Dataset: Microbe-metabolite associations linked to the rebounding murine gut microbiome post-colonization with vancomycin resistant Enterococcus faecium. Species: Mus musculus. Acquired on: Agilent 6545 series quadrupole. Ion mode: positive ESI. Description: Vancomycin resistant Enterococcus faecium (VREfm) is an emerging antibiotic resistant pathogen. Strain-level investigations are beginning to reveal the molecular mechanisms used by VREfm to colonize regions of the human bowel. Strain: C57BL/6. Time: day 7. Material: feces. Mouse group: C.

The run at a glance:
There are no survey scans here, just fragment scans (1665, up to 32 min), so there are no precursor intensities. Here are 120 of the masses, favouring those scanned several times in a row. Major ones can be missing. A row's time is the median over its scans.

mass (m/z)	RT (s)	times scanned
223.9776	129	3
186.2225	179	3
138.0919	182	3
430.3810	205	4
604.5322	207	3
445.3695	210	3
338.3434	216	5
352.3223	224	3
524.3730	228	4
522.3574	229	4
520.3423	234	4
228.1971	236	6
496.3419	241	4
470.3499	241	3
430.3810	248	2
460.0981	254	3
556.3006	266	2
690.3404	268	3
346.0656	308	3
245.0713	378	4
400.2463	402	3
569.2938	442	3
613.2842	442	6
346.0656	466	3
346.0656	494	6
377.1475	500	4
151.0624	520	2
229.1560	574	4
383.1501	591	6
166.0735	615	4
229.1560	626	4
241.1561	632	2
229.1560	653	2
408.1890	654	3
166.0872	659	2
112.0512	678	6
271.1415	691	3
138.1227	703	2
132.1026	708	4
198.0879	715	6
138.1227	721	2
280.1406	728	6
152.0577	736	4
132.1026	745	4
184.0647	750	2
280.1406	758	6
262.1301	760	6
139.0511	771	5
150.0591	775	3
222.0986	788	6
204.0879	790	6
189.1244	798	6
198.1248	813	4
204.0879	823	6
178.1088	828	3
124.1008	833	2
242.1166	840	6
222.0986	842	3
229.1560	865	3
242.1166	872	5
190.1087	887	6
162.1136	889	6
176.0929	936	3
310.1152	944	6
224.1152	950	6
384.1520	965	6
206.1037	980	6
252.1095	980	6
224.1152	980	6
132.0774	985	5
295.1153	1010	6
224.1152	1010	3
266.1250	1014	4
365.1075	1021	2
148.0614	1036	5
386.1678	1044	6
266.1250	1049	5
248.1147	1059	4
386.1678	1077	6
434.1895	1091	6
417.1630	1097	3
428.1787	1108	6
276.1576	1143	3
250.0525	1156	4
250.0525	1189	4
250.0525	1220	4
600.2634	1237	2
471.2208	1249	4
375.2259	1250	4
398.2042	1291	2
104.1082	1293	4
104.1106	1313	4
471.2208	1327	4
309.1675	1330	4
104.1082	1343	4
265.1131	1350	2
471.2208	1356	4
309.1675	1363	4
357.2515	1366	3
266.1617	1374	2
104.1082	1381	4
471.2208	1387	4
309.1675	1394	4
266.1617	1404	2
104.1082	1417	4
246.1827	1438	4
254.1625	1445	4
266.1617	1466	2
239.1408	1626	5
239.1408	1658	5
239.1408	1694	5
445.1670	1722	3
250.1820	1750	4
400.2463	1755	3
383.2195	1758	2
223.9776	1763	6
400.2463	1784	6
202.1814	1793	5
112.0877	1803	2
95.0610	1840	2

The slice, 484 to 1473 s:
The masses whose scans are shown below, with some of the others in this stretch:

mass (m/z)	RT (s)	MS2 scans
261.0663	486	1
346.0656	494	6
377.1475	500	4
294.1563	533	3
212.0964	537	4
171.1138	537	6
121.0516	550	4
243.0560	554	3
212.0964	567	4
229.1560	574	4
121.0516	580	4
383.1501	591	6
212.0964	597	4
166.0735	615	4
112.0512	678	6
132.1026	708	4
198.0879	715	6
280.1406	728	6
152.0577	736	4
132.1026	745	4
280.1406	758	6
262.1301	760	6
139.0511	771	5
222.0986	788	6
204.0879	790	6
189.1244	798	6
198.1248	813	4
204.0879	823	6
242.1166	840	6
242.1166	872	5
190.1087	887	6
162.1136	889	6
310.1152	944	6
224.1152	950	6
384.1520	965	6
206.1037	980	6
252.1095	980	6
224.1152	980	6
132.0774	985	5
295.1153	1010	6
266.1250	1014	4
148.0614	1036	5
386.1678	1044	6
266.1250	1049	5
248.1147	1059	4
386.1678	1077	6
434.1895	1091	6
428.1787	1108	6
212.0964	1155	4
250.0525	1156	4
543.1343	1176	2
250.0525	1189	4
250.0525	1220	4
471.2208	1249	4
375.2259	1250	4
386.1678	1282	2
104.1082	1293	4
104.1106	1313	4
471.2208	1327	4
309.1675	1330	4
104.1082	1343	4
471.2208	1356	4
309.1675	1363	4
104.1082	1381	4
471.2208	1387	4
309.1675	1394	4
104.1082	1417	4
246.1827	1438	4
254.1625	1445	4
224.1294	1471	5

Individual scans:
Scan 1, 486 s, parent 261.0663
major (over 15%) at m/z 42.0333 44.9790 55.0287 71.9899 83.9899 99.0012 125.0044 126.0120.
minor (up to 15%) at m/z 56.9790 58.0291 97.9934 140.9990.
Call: Tentative composition C8H13N4O4S+.
Peaks:
  m/z 126.0120 C4H4N3S+
  m/z 99.0012 C3H3N2S+
  m/z 97.9934 C3H2N2S+•
  m/z 83.9899 C3H2NS+
  m/z 71.9899 C2H2NS+
  m/z 58.0291 C2H4NO+
  m/z 56.9790 C2HS+
  m/z 55.0287 C2H3N2+
  m/z 44.9790 CHS+
  m/z 42.0333 C2H4N+

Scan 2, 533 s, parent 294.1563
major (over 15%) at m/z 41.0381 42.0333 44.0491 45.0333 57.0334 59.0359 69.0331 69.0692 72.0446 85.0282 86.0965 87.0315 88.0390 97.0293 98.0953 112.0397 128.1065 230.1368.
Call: Tentative composition C12H24NO7+.
Peaks:
  m/z 128.1065 C7H14NO+
  m/z 112.0397 C5H6NO2+
  m/z 97.0293 C5H5O2+
  m/z 88.0390 C3H6NO2+
  m/z 86.0965 C5H12N+
  m/z 85.0282 C4H5O2+
  m/z 72.0446 C3H6NO+
  m/z 69.0692 C5H9+
  m/z 69.0331 C4H5O+
  m/z 57.0334 C3H5O+
  m/z 45.0333 C2H5O+
  m/z 44.0491 C2H6N+
  m/z 42.0333 C2H4N+
  m/z 41.0381 C3H5+

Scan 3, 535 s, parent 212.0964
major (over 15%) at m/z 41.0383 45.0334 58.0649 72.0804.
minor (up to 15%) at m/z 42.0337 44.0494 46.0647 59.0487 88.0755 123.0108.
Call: [M]+ of C7H18NO4S, probably C[N+](C)(CCO)CCCS(=O)(=O)[O-]. Likely class: Organic sulfonic acids and derivatives.
Possible structures for C7H17NO4S [M]+ (probability):
  0.81 C[N+](C)(CCO)CCCS(=O)(=O)[O-]
  0.19 none of these
Peaks:
  m/z 123.0108 C3H7O3S+ (C4H11NO lost)
  m/z 88.0755 C4H10NO+
  m/z 72.0804 C4H10N+
  m/z 59.0487 C3H7O+
  m/z 58.0649 C3H8N+ dimethyliminium
  m/z 46.0647 C2H8N+
  m/z 45.0334 C2H5O+
  m/z 44.0494 C2H6N+
  m/z 42.0337 C2H4N+
  m/z 41.0383 C3H5+

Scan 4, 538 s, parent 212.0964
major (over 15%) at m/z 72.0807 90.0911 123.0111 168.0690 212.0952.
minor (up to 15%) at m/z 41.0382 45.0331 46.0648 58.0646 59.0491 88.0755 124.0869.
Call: The ion is C7H18NO4S+. Likely class: Organic sulfonic acids and derivatives.
Peaks:
  m/z 212.0952 C7H18NO4S+ (precursor)
  m/z 168.0690 C5H14NO3S+ (C2H4O lost)
  m/z 123.0111 C3H7O3S+ (C4H11NO lost)
  m/z 90.0911 C4H12NO+
  m/z 88.0755 C4H10NO+
  m/z 72.0807 C4H10N+
  m/z 59.0491 C3H7O+
  m/z 58.0646 C3H8N+
  m/z 46.0648 C2H8N+
  m/z 45.0331 C2H5O+
  m/z 41.0382 C3H5+

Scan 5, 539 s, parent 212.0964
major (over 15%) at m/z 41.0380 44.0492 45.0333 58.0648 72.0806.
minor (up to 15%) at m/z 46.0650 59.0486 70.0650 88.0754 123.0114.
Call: [M]+ of C7H18NO4S, probably C[N+](C)(CCO)CCCS(=O)(=O)[O-]. Likely class: Organic sulfonic acids and derivatives.
Possible structures for C7H17NO4S [M]+ (probability):
  0.81 C[N+](C)(CCO)CCCS(=O)(=O)[O-]
  0.19 none of these
Peaks:
  m/z 123.0114 C3H7O3S+ (C4H11NO lost)
  m/z 88.0754 C4H10NO+
  m/z 72.0806 C4H10N+
  m/z 70.0650 C4H8N+
  m/z 59.0486 C3H7O+
  m/z 58.0648 C3H8N+ dimethyliminium
  m/z 46.0650 C2H8N+
  m/z 45.0333 C2H5O+
  m/z 44.0492 C2H6N+
  m/z 41.0380 C3H5+

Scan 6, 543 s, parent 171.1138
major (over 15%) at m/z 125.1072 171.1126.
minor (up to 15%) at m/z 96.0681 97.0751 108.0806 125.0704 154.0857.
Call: Likely formula C8H14N2O2 ([M+H]+, ion C8H15N2O2+). Likely class: Carboxylic acids and derivatives.
Peaks:
  m/z 171.1126 C8H15N2O2+ (precursor)
  m/z 154.0857 C8H12NO2+ (NH3 lost)
  m/z 125.1072 C7H13N2+ (CH2O2 lost)
  m/z 125.0704 C6H9N2O+ (C2H6O lost)
  m/z 108.0806 C7H10N+ (CH5NO2 lost)
  m/z 97.0751 C5H9N2+ (C3H6O2 lost)

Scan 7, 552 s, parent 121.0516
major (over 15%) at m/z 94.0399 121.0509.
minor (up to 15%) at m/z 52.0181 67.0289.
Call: [M+H]+ of C5H4N4, probably Purine, c1ncc2nc[nH]c2n1.
Possible structures for C5H4N4 [M+H]+ (probability):
  0.86 Purine, c1ncc2nc[nH]c2n1
  0.14 none of these
Peaks:
  m/z 121.0509 C5H5N4+ (precursor)
  m/z 94.0399 C4H4N3+ (HCN lost)
  m/z 67.0289 C3H3N2+ (C2H2N2 lost)
  m/z 52.0181 C3H2N+ (C2H3N3 lost)

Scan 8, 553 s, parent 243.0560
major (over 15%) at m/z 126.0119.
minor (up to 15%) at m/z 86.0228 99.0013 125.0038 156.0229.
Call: [M+H]+ of C8H10N4O3S, probably CON=C(C(=O)NCC=O)c1csc(N)n1. Likely class: Azoles.
Possible structures for C8H10N4O3S [M+H]+ (probability):
  0.72 CON=C(C(=O)NCC=O)c1csc(N)n1
  0.28 none of these
Peaks:
  m/z 156.0229 C5H6N3OS+ (piece *C(=NOC)c1csc(N)n1)
  m/z 126.0119 C4H4N3S+
  m/z 125.0038 C4H3N3S+•
  m/z 99.0013 C3H3N2S+
  m/z 86.0228 C3H4NO2+

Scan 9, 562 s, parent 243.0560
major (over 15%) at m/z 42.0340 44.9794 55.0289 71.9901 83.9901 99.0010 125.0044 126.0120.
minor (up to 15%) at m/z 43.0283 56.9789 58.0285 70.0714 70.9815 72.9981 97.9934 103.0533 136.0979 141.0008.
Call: Tentatively CON=C(C(=O)NCC=O)c1csc(N)n1 (C8H10N4O3S, [M+H]+). Likely class: Azoles.
Possible structures for C8H10N4O3S [M+H]+ (probability):
  0.67 CON=C(C(=O)NCC=O)c1csc(N)n1
  0.33 none of these
Peaks:
  m/z 141.0008 C6H5O2S+
  m/z 126.0120 C4H4N3S+
  m/z 99.0010 C3H3N2S+
  m/z 97.9934 C3H2N2S+•
  m/z 83.9901 C3H2NS+
  m/z 71.9901 C2H2NS+
  m/z 58.0285 C2H4NO+
  m/z 56.9789 C2HS+
  m/z 55.0289 C2H3N2+
  m/z 44.9794 CHS+
  m/z 42.0340 C2H4N+

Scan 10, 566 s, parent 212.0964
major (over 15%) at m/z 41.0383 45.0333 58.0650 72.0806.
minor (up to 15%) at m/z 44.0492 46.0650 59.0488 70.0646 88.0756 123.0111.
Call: [M]+ of C7H18NO4S, probably C[N+](C)(CCO)CCCS(=O)(=O)[O-]. Likely class: Organic sulfonic acids and derivatives.
Possible structures for C7H17NO4S [M]+ (probability):
  0.81 C[N+](C)(CCO)CCCS(=O)(=O)[O-]
  0.19 none of these
Peaks:
  m/z 123.0111 C3H7O3S+ (C4H11NO lost)
  m/z 88.0756 C4H10NO+
  m/z 72.0806 C4H10N+
  m/z 70.0646 C4H8N+
  m/z 59.0488 C3H7O+
  m/z 58.0650 C3H8N+ dimethyliminium
  m/z 46.0650 C2H8N+
  m/z 45.0333 C2H5O+
  m/z 44.0492 C2H6N+
  m/z 41.0383 C3H5+

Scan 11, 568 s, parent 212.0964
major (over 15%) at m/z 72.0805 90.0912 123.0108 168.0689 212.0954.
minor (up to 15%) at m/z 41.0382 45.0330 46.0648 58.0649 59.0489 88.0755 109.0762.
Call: The ion is C7H18NO4S+. Likely class: Organic sulfonic acids and derivatives.
Peaks:
  m/z 212.0954 C7H18NO4S+ (precursor)
  m/z 168.0689 C5H14NO3S+ (C2H4O lost)
  m/z 123.0108 C3H7O3S+ (C4H11NO lost)
  m/z 90.0912 C4H12NO+
  m/z 88.0755 C4H10NO+
  m/z 72.0805 C4H10N+
  m/z 59.0489 C3H7O+
  m/z 58.0649 C3H8N+
  m/z 46.0648 C2H8N+
  m/z 45.0330 C2H5O+
  m/z 41.0382 C3H5+

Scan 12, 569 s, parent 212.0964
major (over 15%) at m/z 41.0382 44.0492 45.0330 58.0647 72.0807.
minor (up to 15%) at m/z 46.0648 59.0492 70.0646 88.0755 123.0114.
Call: [M]+ of C7H18NO4S, probably C[N+](C)(CCO)CCCS(=O)(=O)[O-]. Likely class: Organic sulfonic acids and derivatives.
Possible structures for C7H17NO4S [M]+ (probability):
  0.81 C[N+](C)(CCO)CCCS(=O)(=O)[O-]
  0.19 none of these
Peaks:
  m/z 123.0114 C3H7O3S+ (C4H11NO lost)
  m/z 88.0755 C4H10NO+
  m/z 72.0807 C4H10N+
  m/z 70.0646 C4H8N+
  m/z 59.0492 C3H7O+
  m/z 58.0647 C3H8N+ dimethyliminium
  m/z 46.0648 C2H8N+
  m/z 45.0330 C2H5O+
  m/z 44.0492 C2H6N+
  m/z 41.0382 C3H5+

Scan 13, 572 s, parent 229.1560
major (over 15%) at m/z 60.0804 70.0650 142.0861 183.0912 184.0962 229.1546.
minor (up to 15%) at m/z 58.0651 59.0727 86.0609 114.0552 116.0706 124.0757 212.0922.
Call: [M]+ of C11H21N2O3, probably Tmap, CC(C(=O)N1CCCC1C(=O)[O-])[N+](C)(C)C. Likely class: Carboxylic acids and derivatives.
Possible structures for C11H20N2O3 [M]+ (probability):
  0.77 Tmap, CC(C(=O)N1CCCC1C(=O)[O-])[N+](C)(C)C
  0.23 none of these
Peaks:
  m/z 229.1546 C11H21N2O3+ (precursor)
  m/z 184.0962 C9H14NO3+ (C2H7N lost)
  m/z 142.0861 C7H12NO2+ (C4H9NO lost)
  m/z 124.0757 C7H10NO+
  m/z 116.0706 C5H10NO2+
  m/z 114.0552 C5H8NO2+
  m/z 86.0609 C4H8NO+
  m/z 70.0650 C4H8N+ pyrrolinium (proline/pyrrolidine immonium)
  m/z 60.0804 C3H10N+ protonated trimethylamine
  m/z 58.0651 C3H8N+

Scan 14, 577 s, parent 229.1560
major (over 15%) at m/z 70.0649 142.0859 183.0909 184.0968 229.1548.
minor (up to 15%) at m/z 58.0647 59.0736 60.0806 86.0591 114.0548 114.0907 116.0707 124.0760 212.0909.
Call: [M]+ of C11H21N2O3, probably Tmap, CC(C(=O)N1CCCC1C(=O)[O-])[N+](C)(C)C. Likely class: Carboxylic acids and derivatives.
Possible structures for C11H20N2O3 [M]+ (probability):
  0.77 Tmap, CC(C(=O)N1CCCC1C(=O)[O-])[N+](C)(C)C
  0.23 none of these
Peaks:
  m/z 229.1548 C11H21N2O3+ (precursor)
  m/z 184.0968 C9H14NO3+ (C2H7N lost)
  m/z 142.0859 C7H12NO2+ (C4H9NO lost)
  m/z 124.0760 C7H10NO+
  m/z 116.0707 C5H10NO2+
  m/z 114.0907 C6H12NO+
  m/z 114.0548 C5H8NO2+
  m/z 86.0591 C4H8NO+
  m/z 70.0649 C4H8N+ pyrrolinium (proline/pyrrolidine immonium)
  m/z 60.0806 C3H10N+ protonated trimethylamine
  m/z 58.0647 C3H8N+

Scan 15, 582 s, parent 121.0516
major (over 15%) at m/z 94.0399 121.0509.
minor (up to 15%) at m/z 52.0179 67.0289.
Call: [M+H]+ of C5H4N4, probably Purine, c1ncc2nc[nH]c2n1.
Possible structures for C5H4N4 [M+H]+ (probability):
  0.86 Purine, c1ncc2nc[nH]c2n1
  0.14 none of these
Peaks:
  m/z 121.0509 C5H5N4+ (precursor)
  m/z 94.0399 C4H4N3+ (HCN lost)
  m/z 67.0289 C3H3N2+ (C2H2N2 lost)
  m/z 52.0179 C3H2N+ (C2H3N3 lost)

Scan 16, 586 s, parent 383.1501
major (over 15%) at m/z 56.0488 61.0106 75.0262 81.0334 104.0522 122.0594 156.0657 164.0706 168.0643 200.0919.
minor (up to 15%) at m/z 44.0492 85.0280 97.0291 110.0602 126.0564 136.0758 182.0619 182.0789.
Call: Likely formula C14H26N2O8S ([M+H]+, ion C14H27N2O8S+). Likely class: Carboxylic acids and derivatives. This scan alone may not settle the call.
Possible structures for C14H26N2O8S [M+H]+ (probability):
  0.08 CSCCC(NCC(=O)C(O)C(O)C(O)CO)C(=O)NC(C)C(=O)O (in silico)
  0.03 CSCCC(NC(=O)C(C)NCC(=O)C(O)C(O)C(O)CO)C(=O)O (in silico)
  0.89 none of these
Peaks:
  m/z 200.0919 C9H14NO4+
  m/z 164.0706 C9H10NO2+
  m/z 156.0657 C7H10NO3+
  m/z 136.0758 C8H10NO+
  m/z 122.0594 C7H8NO+
  m/z 110.0602 C6H8NO+
  m/z 104.0522 C4H10NS+
  m/z 97.0291 C5H5O2+
  m/z 85.0280 C4H5O2+
  m/z 81.0334 C5H5O+
  m/z 75.0262 C3H7S+
  m/z 61.0106 C2H5S+
  m/z 56.0488 C3H6N+
  m/z 44.0492 C2H6N+

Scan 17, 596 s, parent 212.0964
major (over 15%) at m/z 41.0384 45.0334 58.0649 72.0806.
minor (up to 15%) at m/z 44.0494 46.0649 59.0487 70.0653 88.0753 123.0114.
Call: [M]+ of C7H18NO4S, probably C[N+](C)(CCO)CCCS(=O)(=O)[O-]. Likely class: Organic sulfonic acids and derivatives.
Possible structures for C7H17NO4S [M]+ (probability):
  0.81 C[N+](C)(CCO)CCCS(=O)(=O)[O-]
  0.19 none of these
Peaks:
  m/z 123.0114 C3H7O3S+ (C4H11NO lost)
  m/z 88.0753 C4H10NO+
  m/z 72.0806 C4H10N+
  m/z 70.0653 C4H8N+
  m/z 59.0487 C3H7O+
  m/z 58.0649 C3H8N+ dimethyliminium
  m/z 46.0649 C2H8N+
  m/z 45.0334 C2H5O+
  m/z 44.0494 C2H6N+
  m/z 41.0384 C3H5+

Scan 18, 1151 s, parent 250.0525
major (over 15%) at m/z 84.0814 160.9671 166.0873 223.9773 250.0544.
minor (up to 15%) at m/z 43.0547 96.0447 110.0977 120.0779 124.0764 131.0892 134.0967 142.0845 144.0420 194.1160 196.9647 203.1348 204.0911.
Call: Likely inorganic or metal-containing ion. This scan alone may not settle the call.

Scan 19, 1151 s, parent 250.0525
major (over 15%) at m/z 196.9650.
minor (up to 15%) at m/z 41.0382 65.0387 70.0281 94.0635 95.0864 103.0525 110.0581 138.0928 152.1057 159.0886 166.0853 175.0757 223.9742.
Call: The ion is C7H17KNO4S+. Another ion of the same compound would help confirm this. Some main peaks are unassigned, so the spectrum may be mixed.

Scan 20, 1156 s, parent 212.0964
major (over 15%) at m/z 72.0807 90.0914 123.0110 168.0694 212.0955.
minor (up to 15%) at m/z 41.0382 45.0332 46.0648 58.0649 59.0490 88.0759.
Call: The ion is C7H18NO4S+. Likely class: Organic sulfonic acids and derivatives.
Peaks:
  m/z 212.0955 C7H18NO4S+ (precursor)
  m/z 168.0694 C5H14NO3S+ (C2H4O lost)
  m/z 123.0110 C3H7O3S+ (C4H11NO lost)
  m/z 90.0914 C4H12NO+
  m/z 88.0759 C4H10NO+
  m/z 72.0807 C4H10N+
  m/z 59.0490 C3H7O+
  m/z 58.0649 C3H8N+
  m/z 46.0648 C2H8N+
  m/z 45.0332 C2H5O+
  m/z 41.0382 C3H5+

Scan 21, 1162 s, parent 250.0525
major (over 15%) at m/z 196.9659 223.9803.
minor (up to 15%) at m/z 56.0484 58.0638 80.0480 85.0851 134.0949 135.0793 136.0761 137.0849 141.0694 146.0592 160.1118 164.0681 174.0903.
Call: Likely inorganic or metal-containing ion. This scan alone may not settle the call.

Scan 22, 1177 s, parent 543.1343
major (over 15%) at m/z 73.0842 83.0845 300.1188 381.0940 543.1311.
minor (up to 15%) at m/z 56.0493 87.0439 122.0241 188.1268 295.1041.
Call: Small ions: 87.0439 C4H7O2+, 56.0493 C3H6N+. No confident formula. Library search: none.

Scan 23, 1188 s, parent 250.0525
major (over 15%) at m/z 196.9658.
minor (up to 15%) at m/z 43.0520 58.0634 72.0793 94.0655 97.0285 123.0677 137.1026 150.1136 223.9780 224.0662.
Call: Likely inorganic or metal-containing ion. This scan alone may not settle the call.

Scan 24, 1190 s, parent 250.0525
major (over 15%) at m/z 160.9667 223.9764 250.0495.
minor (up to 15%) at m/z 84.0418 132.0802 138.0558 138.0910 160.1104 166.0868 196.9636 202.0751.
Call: Likely inorganic or metal-containing ion. This scan alone may not settle the call.

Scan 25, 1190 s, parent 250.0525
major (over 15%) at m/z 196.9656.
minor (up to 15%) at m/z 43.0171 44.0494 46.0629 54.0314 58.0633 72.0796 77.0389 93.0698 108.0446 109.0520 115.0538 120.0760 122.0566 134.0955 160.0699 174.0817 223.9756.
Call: The ion is C7H17KNO4S+. Another ion of the same compound would help confirm this. Some main peaks are unassigned, so the spectrum may be mixed.

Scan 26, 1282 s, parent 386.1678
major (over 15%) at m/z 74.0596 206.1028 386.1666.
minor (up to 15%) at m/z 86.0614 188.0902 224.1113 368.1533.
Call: Tentative composition C14H28NO11+. This scan alone may not settle the call.
Possible structures for C14H27NO11 [M+H]+ (probability):
  0.11 beta-Glcp-(1->4)-GlcpOCH2CH2NH2, NCCOC1OC(CO)C(OC2OC(CO)C(O)C(O)C2O)C(O)C1O
  0.08 NCCOC1OC(COC2OC(CO)C(O)C(O)C2O)C(O)C(O)C1O
  0.08 NCCOC1OC(CO)C(O)C(OC2OC(CO)C(O)C(O)C2O)C1O
  0.03 NCCOC1C(OCC2OC(O)C(O)C(O)C2O)OC(CO)C(O)C1O
  0.03 CC(N)C1(O)OC(COC2OC(CO)C(O)C(O)C2O)C(O)C(O)C1O
  0.67 none of these
Peaks:
  m/z 386.1666 C14H28NO11+ (precursor)
  m/z 206.1028 C8H16NO5+
  m/z 74.0596 C3H8NO+

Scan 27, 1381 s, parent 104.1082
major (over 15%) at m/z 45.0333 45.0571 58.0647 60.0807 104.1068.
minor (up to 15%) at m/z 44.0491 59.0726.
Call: Precursor loses C2H6O to 58.0647, C3H9N to 45.0333. Small ions: 60.0807 C3H10N+, 58.0647 C3H8N+, 45.0333 C2H5O+, 44.0491 C2H6N+. No confident formula. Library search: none.

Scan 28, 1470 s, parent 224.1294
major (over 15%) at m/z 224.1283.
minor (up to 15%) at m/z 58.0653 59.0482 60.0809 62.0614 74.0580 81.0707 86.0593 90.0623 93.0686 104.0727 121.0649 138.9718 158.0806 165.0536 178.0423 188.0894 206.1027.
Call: The ion is C12H18NO3+. This scan alone may not settle the call.
Possible structures for C12H18NO3 [M]+ (probability):
  0.09 tyrosine betaine, C[N+](C)(C)C(Cc1ccc(O)cc1)C(=O)O
  0.04 C[N+](C)(C)CC(OC(=O)O)c1ccccc1 (in silico)
  0.87 none of these
Peaks:
  m/z 224.1283 C12H18NO3+ (precursor)
  m/z 165.0536 C9H9O3+ (C3H9N lost)
  m/z 158.0806 C7H12NO3+ (C5H6 lost)
  m/z 121.0649 C8H9O+
  m/z 86.0593 C4H8NO+
  m/z 81.0707 C6H9+
  m/z 60.0809 C3H10N+
  m/z 59.0482 C3H7O+
  m/z 58.0653 C3H8N+

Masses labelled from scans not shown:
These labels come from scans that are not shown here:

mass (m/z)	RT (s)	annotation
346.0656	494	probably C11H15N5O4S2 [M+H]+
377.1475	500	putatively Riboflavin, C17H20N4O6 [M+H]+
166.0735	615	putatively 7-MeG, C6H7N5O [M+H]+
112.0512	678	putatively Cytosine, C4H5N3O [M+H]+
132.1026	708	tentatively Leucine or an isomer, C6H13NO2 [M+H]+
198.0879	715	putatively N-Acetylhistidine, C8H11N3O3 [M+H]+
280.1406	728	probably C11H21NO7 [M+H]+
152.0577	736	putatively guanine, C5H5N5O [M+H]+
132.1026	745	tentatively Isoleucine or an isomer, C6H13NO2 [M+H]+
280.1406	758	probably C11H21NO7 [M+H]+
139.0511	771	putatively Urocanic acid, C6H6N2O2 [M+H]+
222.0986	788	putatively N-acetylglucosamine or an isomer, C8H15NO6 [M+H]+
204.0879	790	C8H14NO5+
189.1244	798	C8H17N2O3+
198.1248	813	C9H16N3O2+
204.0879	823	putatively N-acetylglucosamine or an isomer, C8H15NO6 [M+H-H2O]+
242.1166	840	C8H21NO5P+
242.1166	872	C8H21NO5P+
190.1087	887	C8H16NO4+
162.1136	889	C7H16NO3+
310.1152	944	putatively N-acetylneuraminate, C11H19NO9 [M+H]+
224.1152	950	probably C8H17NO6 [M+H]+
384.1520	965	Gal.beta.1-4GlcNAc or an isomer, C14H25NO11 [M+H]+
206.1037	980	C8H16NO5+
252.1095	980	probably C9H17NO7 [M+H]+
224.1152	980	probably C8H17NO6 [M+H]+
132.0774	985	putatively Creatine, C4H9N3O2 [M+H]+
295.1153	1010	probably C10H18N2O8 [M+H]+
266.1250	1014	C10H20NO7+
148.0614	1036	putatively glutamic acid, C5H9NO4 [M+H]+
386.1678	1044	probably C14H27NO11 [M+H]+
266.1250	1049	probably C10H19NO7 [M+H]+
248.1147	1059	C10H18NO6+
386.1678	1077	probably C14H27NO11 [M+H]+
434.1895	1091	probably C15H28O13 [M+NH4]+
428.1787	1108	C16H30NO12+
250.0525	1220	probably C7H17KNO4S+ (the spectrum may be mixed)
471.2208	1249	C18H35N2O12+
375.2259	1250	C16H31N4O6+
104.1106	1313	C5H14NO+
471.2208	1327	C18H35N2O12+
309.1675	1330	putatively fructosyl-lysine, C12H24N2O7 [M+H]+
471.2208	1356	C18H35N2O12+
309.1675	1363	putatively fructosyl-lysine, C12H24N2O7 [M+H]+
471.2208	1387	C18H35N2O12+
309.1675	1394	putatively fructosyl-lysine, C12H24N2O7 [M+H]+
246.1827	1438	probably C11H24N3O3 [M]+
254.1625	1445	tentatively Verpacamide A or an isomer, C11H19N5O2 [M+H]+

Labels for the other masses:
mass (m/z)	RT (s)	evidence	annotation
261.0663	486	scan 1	tentatively C8H13N4O4S+
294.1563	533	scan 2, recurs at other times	tentatively C12H24NO7+ (perhaps background, or a peak's tail)
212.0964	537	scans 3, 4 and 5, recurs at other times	likely C[N+](C)(CCO)CCCS(=O)(=O)[O-], C7H18NO4S [M]+, usually a lab contaminant (perhaps background, or a peak's tail)
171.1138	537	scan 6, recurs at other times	probably C8H14N2O2 [M+H]+ (perhaps background, or a peak's tail)
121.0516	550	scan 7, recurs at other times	likely Purine, C5H4N4 [M+H]+ (perhaps background, or a peak's tail)
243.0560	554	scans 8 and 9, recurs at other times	likely CON=C(C(=O)NCC=O)c1csc(N)n1, C8H10N4O3S [M+H]+ (perhaps background, or a peak's tail)
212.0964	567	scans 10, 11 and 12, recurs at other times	likely C[N+](C)(CCO)CCCS(=O)(=O)[O-], C7H18NO4S [M]+, usually a lab contaminant (perhaps background, or a peak's tail)
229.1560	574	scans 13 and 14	likely Tmap, C11H21N2O3 [M]+
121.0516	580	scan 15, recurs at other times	likely Purine, C5H4N4 [M+H]+ (perhaps background, or a peak's tail)
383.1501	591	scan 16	probably C14H26N2O8S [M+H]+
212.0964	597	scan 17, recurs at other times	likely C[N+](C)(CCO)CCCS(=O)(=O)[O-], C7H18NO4S [M]+, usually a lab contaminant (perhaps background, or a peak's tail)
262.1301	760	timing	probably [M+H-H2O]+ of the molecule that gives 280.1406 (C11H21NO7)
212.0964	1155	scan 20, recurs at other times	C7H18NO4S+ (perhaps background, or a peak's tail)
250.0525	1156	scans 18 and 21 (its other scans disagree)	probably an inorganic or metal-containing ion
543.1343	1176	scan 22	unlabelled
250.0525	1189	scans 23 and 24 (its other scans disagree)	probably an inorganic or metal-containing ion
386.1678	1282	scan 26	tentatively C14H28NO11+
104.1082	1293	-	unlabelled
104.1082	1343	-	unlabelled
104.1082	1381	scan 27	unlabelled
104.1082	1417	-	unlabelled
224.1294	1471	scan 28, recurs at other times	probably C12H18NO3+ (perhaps background, or a peak's tail)

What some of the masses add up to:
- At 758 s, 2 masses probably come from one molecule, C11H21NO7: 280.1406 [M+H]+ and 262.1301 [M+H-H2O]+.